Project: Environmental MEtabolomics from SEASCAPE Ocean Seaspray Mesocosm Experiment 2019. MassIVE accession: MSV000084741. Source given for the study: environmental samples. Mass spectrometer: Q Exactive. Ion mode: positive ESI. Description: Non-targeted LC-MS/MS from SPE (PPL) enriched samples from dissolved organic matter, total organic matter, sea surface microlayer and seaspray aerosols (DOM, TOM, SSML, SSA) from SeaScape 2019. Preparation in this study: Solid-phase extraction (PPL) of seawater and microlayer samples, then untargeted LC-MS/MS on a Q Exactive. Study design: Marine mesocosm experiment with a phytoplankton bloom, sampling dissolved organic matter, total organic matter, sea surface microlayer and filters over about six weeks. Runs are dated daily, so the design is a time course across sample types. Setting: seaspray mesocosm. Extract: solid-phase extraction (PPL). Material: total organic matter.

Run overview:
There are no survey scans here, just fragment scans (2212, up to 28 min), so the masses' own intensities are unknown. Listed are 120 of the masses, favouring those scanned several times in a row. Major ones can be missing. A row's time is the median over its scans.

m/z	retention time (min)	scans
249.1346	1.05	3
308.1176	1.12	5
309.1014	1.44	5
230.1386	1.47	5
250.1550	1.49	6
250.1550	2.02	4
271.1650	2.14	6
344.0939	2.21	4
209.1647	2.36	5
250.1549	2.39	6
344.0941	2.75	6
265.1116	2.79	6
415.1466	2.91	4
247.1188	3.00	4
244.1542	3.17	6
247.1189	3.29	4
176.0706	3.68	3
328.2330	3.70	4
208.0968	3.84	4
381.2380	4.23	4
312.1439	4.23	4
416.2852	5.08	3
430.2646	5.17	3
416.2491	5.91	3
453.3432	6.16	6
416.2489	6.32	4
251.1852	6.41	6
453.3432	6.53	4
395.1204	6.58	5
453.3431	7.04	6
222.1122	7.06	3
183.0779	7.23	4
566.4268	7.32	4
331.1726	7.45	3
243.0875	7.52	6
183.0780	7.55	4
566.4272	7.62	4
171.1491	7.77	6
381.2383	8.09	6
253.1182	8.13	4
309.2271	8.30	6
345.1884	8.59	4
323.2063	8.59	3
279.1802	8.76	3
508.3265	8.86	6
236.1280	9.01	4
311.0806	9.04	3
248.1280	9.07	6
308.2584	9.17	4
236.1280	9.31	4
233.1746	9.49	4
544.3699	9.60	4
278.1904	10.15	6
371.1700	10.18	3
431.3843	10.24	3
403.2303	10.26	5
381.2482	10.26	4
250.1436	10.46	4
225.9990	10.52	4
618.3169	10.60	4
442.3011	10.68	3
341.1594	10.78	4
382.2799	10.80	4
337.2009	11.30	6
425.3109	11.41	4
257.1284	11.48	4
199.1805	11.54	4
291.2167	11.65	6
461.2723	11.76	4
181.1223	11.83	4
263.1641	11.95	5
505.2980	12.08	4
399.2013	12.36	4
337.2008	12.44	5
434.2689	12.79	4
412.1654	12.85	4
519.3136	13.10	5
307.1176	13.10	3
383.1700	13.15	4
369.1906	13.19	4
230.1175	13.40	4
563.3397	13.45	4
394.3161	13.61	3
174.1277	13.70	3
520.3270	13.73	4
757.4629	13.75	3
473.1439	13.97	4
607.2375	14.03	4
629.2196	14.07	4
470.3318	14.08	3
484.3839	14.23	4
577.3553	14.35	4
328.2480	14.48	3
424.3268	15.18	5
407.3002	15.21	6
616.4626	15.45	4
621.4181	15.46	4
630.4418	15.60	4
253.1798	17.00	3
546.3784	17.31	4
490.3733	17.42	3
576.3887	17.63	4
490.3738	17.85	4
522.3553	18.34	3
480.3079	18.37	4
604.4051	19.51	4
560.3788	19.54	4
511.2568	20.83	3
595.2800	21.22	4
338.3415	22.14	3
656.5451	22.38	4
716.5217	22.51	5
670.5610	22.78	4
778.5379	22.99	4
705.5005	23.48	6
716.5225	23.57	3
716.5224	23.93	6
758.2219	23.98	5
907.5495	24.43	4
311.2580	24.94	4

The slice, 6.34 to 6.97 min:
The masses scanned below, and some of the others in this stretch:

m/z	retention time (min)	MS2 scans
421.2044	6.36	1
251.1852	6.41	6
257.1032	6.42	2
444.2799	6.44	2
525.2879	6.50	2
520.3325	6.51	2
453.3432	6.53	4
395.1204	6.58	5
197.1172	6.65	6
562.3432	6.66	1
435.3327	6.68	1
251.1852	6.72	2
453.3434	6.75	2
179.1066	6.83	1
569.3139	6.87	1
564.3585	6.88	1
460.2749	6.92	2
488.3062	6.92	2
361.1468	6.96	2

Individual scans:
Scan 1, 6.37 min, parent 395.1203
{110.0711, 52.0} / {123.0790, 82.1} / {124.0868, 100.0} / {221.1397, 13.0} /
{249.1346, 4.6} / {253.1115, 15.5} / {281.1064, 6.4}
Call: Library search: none. Tentative formulas, best first: C17H23N4O3S2+, score 0.61. The first would be C17H22N4O3S2 as [M+H]+. Assuming C17H23N4O3S2+: assigned product ions: 281.1064 C12H17N4O2S+, 253.1115 C11H17N4OS+, 249.1346 C12H17N4O2+, 124.0868 C6H10N3+, 110.0711 C5H8N3+.

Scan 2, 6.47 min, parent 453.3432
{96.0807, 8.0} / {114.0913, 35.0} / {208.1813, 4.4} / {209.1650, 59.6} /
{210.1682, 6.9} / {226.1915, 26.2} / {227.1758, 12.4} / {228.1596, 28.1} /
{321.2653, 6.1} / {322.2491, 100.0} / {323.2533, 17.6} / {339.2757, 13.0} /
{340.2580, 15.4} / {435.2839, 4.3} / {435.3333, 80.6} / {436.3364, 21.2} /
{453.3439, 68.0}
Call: The ion is C24H45N4O4+. (p = 0.98).
Peaks:
96.0807 C6H10N+
114.0913 C6H12NO+
208.1813 C12H22N3+
209.1650 C12H21N2O+
226.1915 C12H24N3O+
227.1758 C12H23N2O2+
228.1596 C12H22NO3+
321.2653 C18H33N4O+ loss of C6H12O3
322.2491 C18H32N3O2+ loss of C6H13NO2
339.2757 C18H35N4O2+ loss of C6H10O2
435.3333 C24H43N4O3+ loss of H2O
453.3439 C24H45N4O4+ (precursor)

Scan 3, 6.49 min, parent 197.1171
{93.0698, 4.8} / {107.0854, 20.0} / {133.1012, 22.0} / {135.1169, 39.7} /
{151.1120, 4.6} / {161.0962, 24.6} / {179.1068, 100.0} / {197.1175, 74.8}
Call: [M+H]+ of Loliolide (C11H16O3); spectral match. CC1(C)CC(O)CC2(C)OC(=O)C=C12. Belongs to Benzofurans.
Peaks:
93.0698 C7H9+ loss of C4H8O3
107.0854 C8H11+ loss of C3H6O3
133.1012 C10H13+ loss of CH2O2 + H2O
135.1169 C10H15+ loss of CH2O3
151.1120 C10H15O+ loss of CH2O2
161.0962 C11H13O+ loss of 2 H2O
179.1068 C11H15O2+ loss of H2O
197.1175 C11H17O3+ (precursor)

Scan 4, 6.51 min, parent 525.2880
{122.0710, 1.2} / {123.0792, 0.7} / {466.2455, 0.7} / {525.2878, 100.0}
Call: Ion formula probably C22H46NaO12+. This scan alone may not settle the call.

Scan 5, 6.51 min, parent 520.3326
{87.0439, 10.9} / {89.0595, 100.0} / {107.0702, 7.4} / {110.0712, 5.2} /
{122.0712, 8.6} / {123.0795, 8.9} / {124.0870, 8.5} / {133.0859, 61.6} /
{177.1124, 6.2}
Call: [M+NH4]+ of C22H46O12. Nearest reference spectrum undecaethylene glycol, OCCOCCOCCOCCOCCOCCOCCOCCOCCOCCOCCO; the fit is partial, so an isomer is as likely.
Peaks:
87.0439 C4H7O2+
89.0595 C4H9O2+
133.0859 C6H13O3+
177.1124 C8H17O4+

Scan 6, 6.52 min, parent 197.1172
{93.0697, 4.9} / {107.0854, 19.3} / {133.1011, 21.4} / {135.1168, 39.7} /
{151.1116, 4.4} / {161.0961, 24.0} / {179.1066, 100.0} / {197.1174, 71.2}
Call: Level 2: Loliolide | C11H16O3 | [M+H]+ | CC1(C)CC(O)CC2(C)OC(=O)C=C12 Stereochemistry is not determined. Class: Organoheterocyclic compounds / Benzofurans.
Peaks:
93.0697 C7H9+ loss of C4H8O3
107.0854 C8H11+ loss of C3H6O3
133.1011 C10H13+ loss of CH2O2 + H2O
135.1168 C10H15+ loss of CH2O3
151.1116 C10H15O+ loss of CH2O2
161.0961 C11H13O+ loss of 2 H2O
179.1066 C11H15O2+ loss of H2O
197.1174 C11H17O3+ (precursor)

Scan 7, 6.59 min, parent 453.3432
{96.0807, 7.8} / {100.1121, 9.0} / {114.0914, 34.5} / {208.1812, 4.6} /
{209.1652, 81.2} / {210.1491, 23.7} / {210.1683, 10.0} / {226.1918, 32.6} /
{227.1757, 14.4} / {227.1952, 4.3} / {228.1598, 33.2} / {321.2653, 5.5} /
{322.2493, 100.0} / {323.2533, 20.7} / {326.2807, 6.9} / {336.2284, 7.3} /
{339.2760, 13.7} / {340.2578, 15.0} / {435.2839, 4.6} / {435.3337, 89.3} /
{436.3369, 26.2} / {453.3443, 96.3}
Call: The ion is C24H45N4O4+. (p = 0.98).
Peaks:
96.0807 C6H10N+
100.1121 C6H14N+
114.0914 C6H12NO+
208.1812 C12H22N3+
209.1652 C12H21N2O+
210.1491 C12H20NO2+
226.1918 C12H24N3O+
227.1757 C12H23N2O2+
228.1598 C12H22NO3+
321.2653 C18H33N4O+ loss of C6H12O3
322.2493 C18H32N3O2+ loss of C6H13NO2
326.2807 C18H36N3O2+ loss of C6H9NO2
336.2284 C18H30N3O3+ loss of C6H15NO
339.2760 C18H35N4O2+ loss of C6H10O2
435.3337 C24H43N4O3+ loss of H2O
453.3443 C24H45N4O4+ (precursor)

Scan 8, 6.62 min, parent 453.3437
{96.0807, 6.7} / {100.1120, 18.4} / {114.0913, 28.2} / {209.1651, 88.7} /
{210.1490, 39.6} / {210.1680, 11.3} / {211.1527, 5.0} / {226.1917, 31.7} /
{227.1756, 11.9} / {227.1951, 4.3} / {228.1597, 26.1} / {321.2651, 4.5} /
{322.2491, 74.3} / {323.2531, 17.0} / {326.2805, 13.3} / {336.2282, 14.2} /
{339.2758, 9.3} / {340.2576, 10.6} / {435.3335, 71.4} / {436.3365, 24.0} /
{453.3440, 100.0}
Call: The ion is C24H45N4O4+. (p = 0.98).
Peaks:
96.0807 C6H10N+
100.1120 C6H14N+
114.0913 C6H12NO+
209.1651 C12H21N2O+
210.1490 C12H20NO2+
226.1917 C12H24N3O+
227.1756 C12H23N2O2+
228.1597 C12H22NO3+
321.2651 C18H33N4O+ loss of C6H12O3
322.2491 C18H32N3O2+ loss of C6H13NO2
326.2805 C18H36N3O2+ loss of C6H9NO2
336.2282 C18H30N3O3+ loss of C6H15NO
339.2758 C18H35N4O2+ loss of C6H10O2
435.3335 C24H43N4O3+ loss of H2O
453.3440 C24H45N4O4+ (precursor)

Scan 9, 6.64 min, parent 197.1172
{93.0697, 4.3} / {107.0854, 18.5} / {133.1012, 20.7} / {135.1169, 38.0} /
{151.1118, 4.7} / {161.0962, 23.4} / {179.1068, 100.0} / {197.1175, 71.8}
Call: Loliolide, C11H16O3, [M+H]+, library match (level 2). SMILES CC1(C)CC(O)CC2(C)OC(=O)C=C12 Stereochemistry is not determined. Compound class: Benzofurans.
Peaks:
93.0697 C7H9+ loss of C4H8O3
107.0854 C8H11+ loss of C3H6O3
133.1012 C10H13+ loss of CH2O2 + H2O
135.1169 C10H15+ loss of CH2O3
151.1118 C10H15O+ loss of CH2O2
161.0962 C11H13O+ loss of 2 H2O
179.1068 C11H15O2+ loss of H2O
197.1175 C11H17O3+ (precursor)

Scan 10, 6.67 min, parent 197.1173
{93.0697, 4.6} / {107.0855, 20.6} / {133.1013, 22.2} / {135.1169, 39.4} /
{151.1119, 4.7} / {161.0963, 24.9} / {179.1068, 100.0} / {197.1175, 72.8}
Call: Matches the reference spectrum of Loliolide. Formula C11H16O3, ion [M+H]+, structure CC1(C)CC(O)CC2(C)OC(=O)C=C12.
Peaks:
93.0697 C7H9+ loss of C4H8O3
107.0855 C8H11+ loss of C3H6O3
133.1013 C10H13+ loss of CH2O2 + H2O
135.1169 C10H15+ loss of CH2O3
151.1119 C10H15O+ loss of CH2O2
161.0963 C11H13O+ loss of 2 H2O
179.1068 C11H15O2+ loss of H2O
197.1175 C11H17O3+ (precursor)

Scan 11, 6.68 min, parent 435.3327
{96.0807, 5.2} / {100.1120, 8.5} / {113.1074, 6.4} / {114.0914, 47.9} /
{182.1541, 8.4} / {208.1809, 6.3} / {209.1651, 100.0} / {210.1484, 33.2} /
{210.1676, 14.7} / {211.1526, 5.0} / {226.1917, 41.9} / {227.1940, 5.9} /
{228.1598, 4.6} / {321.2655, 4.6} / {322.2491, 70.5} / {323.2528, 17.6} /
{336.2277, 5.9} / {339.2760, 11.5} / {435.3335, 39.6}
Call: Ion formula probably C24H43N4O3+. (p = 0.57).
Peaks:
96.0807 C6H10N+
100.1120 C6H14N+
113.1074 C6H13N2+
114.0914 C6H12NO+
182.1541 C11H20NO+
208.1809 C12H22N3+
209.1651 C12H21N2O+
210.1484 C12H20NO2+
226.1917 C12H24N3O+
228.1598 C12H22NO3+
321.2655 C18H33N4O+ loss of C6H10O2
322.2491 C18H32N3O2+ loss of C6H11NO
336.2277 C18H30N3O3+ loss of C6H13N
339.2760 C18H35N4O2+ loss of C6H8O
435.3335 C24H43N4O3+ (precursor)

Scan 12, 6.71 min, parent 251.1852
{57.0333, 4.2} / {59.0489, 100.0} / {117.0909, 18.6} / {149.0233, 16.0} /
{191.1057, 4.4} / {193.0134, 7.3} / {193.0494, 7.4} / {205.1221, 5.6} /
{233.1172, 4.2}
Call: Ion C12H27O5+, likely [M+H]+ of C12H26O5; structure open. (p = 0.96). Likely class: Organooxygen compounds.
Peaks:
57.0333 C3H5O+
59.0489 C3H7O+ loss of C9H20O4
117.0909 C6H13O2+ loss of C6H14O3
Structure candidates for C12H26O5 [M+H]+, most likely first:
Tetrapropylene glycol, CC(O)COC(C)COC(C)COC(C)CO (0.48)
CC(O)COCC(C)OC(C)COCC(C)O (0.07)
CC(O)COC(C)COCC(C)OCC(C)O (0.04)
1-[2-[2-(2-hydroxypropoxy)propoxy]propoxy]propan-2-ol, CC(O)COCC(C)OCC(C)OCC(C)O (0.04)
other (0.37)

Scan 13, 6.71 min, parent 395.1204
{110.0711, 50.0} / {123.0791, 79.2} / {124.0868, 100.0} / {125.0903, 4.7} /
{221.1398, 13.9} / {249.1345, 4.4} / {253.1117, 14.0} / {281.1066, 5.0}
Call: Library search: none. Tentative formulas, best first: C17H23N4O3S2+, score 0.53. The first would be C17H22N4O3S2 as [M+H]+. Assuming C17H23N4O3S2+: peaks explained: 281.1066 C12H17N4O2S+, 253.1117 C11H17N4OS+, 249.1345 C12H17N4O2+, 124.0868 C6H10N3+, 110.0711 C5H8N3+.

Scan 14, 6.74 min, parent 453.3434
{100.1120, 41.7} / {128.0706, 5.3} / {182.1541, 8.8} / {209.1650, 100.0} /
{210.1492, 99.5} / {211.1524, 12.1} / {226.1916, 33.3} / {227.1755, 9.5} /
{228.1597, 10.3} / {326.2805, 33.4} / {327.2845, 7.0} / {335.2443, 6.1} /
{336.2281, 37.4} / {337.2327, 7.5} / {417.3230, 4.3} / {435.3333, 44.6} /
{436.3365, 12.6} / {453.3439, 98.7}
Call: The ion is C24H45N4O4+. (p = 1.00). Likely class: Lactams.
Peaks:
100.1120 C6H14N+
128.0706 C6H10NO2+
182.1541 C11H20NO+
209.1650 C12H21N2O+
210.1492 C12H20NO2+
226.1916 C12H24N3O+
227.1755 C12H23N2O2+
228.1597 C12H22NO3+
326.2805 C18H36N3O2+ loss of C6H9NO2
335.2443 C18H31N4O2+ loss of C6H14O2
336.2281 C18H30N3O3+ loss of C6H15NO
417.3230 C24H41N4O2+ loss of 2 H2O
435.3333 C24H43N4O3+ loss of H2O
453.3439 C24H45N4O4+ (precursor)

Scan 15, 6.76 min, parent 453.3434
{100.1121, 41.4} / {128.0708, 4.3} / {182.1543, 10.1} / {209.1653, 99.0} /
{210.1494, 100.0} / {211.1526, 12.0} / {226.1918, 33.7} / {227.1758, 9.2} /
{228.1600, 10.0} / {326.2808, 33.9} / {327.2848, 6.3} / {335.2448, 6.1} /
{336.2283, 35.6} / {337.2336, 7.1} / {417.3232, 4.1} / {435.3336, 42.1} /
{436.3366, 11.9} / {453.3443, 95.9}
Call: The ion is C24H45N4O4+. (p = 1.00). Likely class: Lactams.
Peaks:
100.1121 C6H14N+
128.0708 C6H10NO2+
182.1543 C11H20NO+
209.1653 C12H21N2O+
210.1494 C12H20NO2+
226.1918 C12H24N3O+
227.1758 C12H23N2O2+
228.1600 C12H22NO3+
326.2808 C18H36N3O2+ loss of C6H9NO2
335.2448 C18H31N4O2+ loss of C6H14O2
336.2283 C18H30N3O3+ loss of C6H15NO
417.3232 C24H41N4O2+ loss of 2 H2O
435.3336 C24H43N4O3+ loss of H2O
453.3443 C24H45N4O4+ (precursor)

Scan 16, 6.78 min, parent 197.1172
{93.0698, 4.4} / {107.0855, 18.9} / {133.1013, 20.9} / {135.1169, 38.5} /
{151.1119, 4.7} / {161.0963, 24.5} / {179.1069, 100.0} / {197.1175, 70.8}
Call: C11H16O3, seen as [M+H]+. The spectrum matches Loliolide, CC1(C)CC(O)CC2(C)OC(=O)C=C12 (MSI level 2). Isomers are not excluded. Class: Organoheterocyclic compounds > Benzofurans.
Peaks:
93.0698 C7H9+ loss of C4H8O3
107.0855 C8H11+ loss of C3H6O3
133.1013 C10H13+ loss of CH2O2 + H2O
135.1169 C10H15+ loss of CH2O3
151.1119 C10H15O+ loss of CH2O2
161.0963 C11H13O+ loss of 2 H2O
179.1069 C11H15O2+ loss of H2O
197.1175 C11H17O3+ (precursor)

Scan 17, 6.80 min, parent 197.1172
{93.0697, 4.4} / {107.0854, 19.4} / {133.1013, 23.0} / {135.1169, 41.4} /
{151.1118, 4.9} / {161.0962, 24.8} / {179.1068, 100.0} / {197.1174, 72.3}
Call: Loliolide, C11H16O3, [M+H]+, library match (level 2). SMILES CC1(C)CC(O)CC2(C)OC(=O)C=C12 Regioisomers cannot be ruled out by MS2. Compound class: Organoheterocyclic compounds / Benzofurans.
Peaks:
93.0697 C7H9+ loss of C4H8O3
107.0854 C8H11+ loss of C3H6O3
133.1013 C10H13+ loss of CH2O2 + H2O
135.1169 C10H15+ loss of CH2O3
151.1118 C10H15O+ loss of CH2O2
161.0962 C11H13O+ loss of 2 H2O
179.1068 C11H15O2+ loss of H2O
197.1174 C11H17O3+ (precursor)

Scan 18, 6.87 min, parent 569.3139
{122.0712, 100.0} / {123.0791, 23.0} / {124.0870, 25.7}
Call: The ion is C24H50NaO13+. Another ion of the same compound would help confirm this.

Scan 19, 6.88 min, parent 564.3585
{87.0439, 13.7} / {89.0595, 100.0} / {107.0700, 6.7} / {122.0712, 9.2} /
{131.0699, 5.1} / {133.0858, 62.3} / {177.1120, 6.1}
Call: Best structure, with high confidence: dodecaethylene glycol, OCCOCCOCCOCCOCCOCCOCCOCCOCCOCCOCCOCCO (C24H50O13, [M+NH4]+). (p = 0.95). Likely class: Organooxygen compounds.
Peaks:
87.0439 C4H7O2+
89.0595 C4H9O2+
107.0700 C4H11O3+
131.0699 C6H11O3+
133.0858 C6H13O3+
177.1120 C8H17O4+
Structure candidates for C24H50O13 [M+NH4]+, most likely first:
dodecaethylene glycol, OCCOCCOCCOCCOCCOCCOCCOCCOCCOCCOCCOCCO (0.95)
other (0.05)

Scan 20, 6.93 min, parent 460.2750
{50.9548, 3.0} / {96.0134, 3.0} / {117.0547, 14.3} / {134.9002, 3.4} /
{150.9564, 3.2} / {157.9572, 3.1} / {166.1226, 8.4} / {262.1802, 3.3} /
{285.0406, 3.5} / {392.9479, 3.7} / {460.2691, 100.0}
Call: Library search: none. Formula: undetermined. Small ions: 166.1226 C10H16NO+, 117.0547 C5H9O3+.

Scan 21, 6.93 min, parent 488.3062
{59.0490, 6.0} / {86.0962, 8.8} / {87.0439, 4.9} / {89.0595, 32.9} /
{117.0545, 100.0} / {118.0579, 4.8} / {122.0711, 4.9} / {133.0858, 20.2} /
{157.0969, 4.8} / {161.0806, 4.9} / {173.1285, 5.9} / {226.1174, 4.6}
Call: Ion C21H46NO11+, likely [M+NH4]+ of C21H42O11; structure open. (p = 0.97). Likely class: Carboxylic acids and derivatives.
Peaks:
59.0490 C3H7O+
87.0439 C4H7O2+
89.0595 C4H9O2+
117.0545 C5H9O3+
133.0858 C6H13O3+
161.0806 C7H13O4+
Structure candidates for C21H42O11 [M+NH4]+, most likely first:
CCOCCOCCOCCOCCOCCOCCOCCOCCOCC(=O)OC (0.38)
CCOC(=O)CCOCCOCCOCCOCCOCCOCCOCCOCCO (0.25)
other (0.37)

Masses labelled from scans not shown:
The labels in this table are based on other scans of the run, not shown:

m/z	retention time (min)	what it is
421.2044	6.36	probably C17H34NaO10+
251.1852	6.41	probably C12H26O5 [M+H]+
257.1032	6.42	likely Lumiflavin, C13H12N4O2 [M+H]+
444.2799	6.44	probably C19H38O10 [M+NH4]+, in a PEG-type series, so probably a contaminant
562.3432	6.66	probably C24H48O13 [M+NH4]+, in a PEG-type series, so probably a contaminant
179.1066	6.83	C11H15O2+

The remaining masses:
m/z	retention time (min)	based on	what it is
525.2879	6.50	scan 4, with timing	probably [M+Na]+ of the molecule that gives 520.3325 (tentatively undecaethylene glycol or an isomer), usually a lab contaminant
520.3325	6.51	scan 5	tentatively undecaethylene glycol or an isomer, C22H46O12 [M+NH4]+, usually a lab contaminant
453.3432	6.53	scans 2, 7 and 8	C24H45N4O4+
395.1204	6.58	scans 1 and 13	no label
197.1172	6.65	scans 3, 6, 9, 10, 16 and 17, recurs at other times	putatively Loliolide, C11H16O3 [M+H]+ (perhaps background, or a peak's tail)
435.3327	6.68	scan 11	tentatively C24H43N4O3+
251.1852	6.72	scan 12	probably C12H26O5 [M+H]+
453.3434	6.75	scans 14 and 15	C24H45N4O4+
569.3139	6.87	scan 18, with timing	probably [M+Na]+ of the molecule that gives 564.3585 (dodecaethylene glycol), usually a lab contaminant
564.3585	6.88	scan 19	dodecaethylene glycol, C24H50O13 [M+NH4]+, usually a lab contaminant
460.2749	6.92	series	probably a PEG-type polymer or detergent, in a series 44.026 Da apart in neutral mass
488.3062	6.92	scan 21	probably C21H42O11 [M+NH4]+, in a PEG-type series, so probably a contaminant
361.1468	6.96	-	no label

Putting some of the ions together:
- At 6.51 min, 2 masses probably come from one molecule, tentatively undecaethylene glycol or an isomer (C22H46O12), usually a lab contaminant: 520.3325 [M+NH4]+ and 525.2879 [M+Na]+.
- At 6.88 min, 2 masses probably come from one molecule, dodecaethylene glycol (C24H50O13), usually a lab contaminant: 564.3585 [M+NH4]+ and 569.3139 [M+Na]+.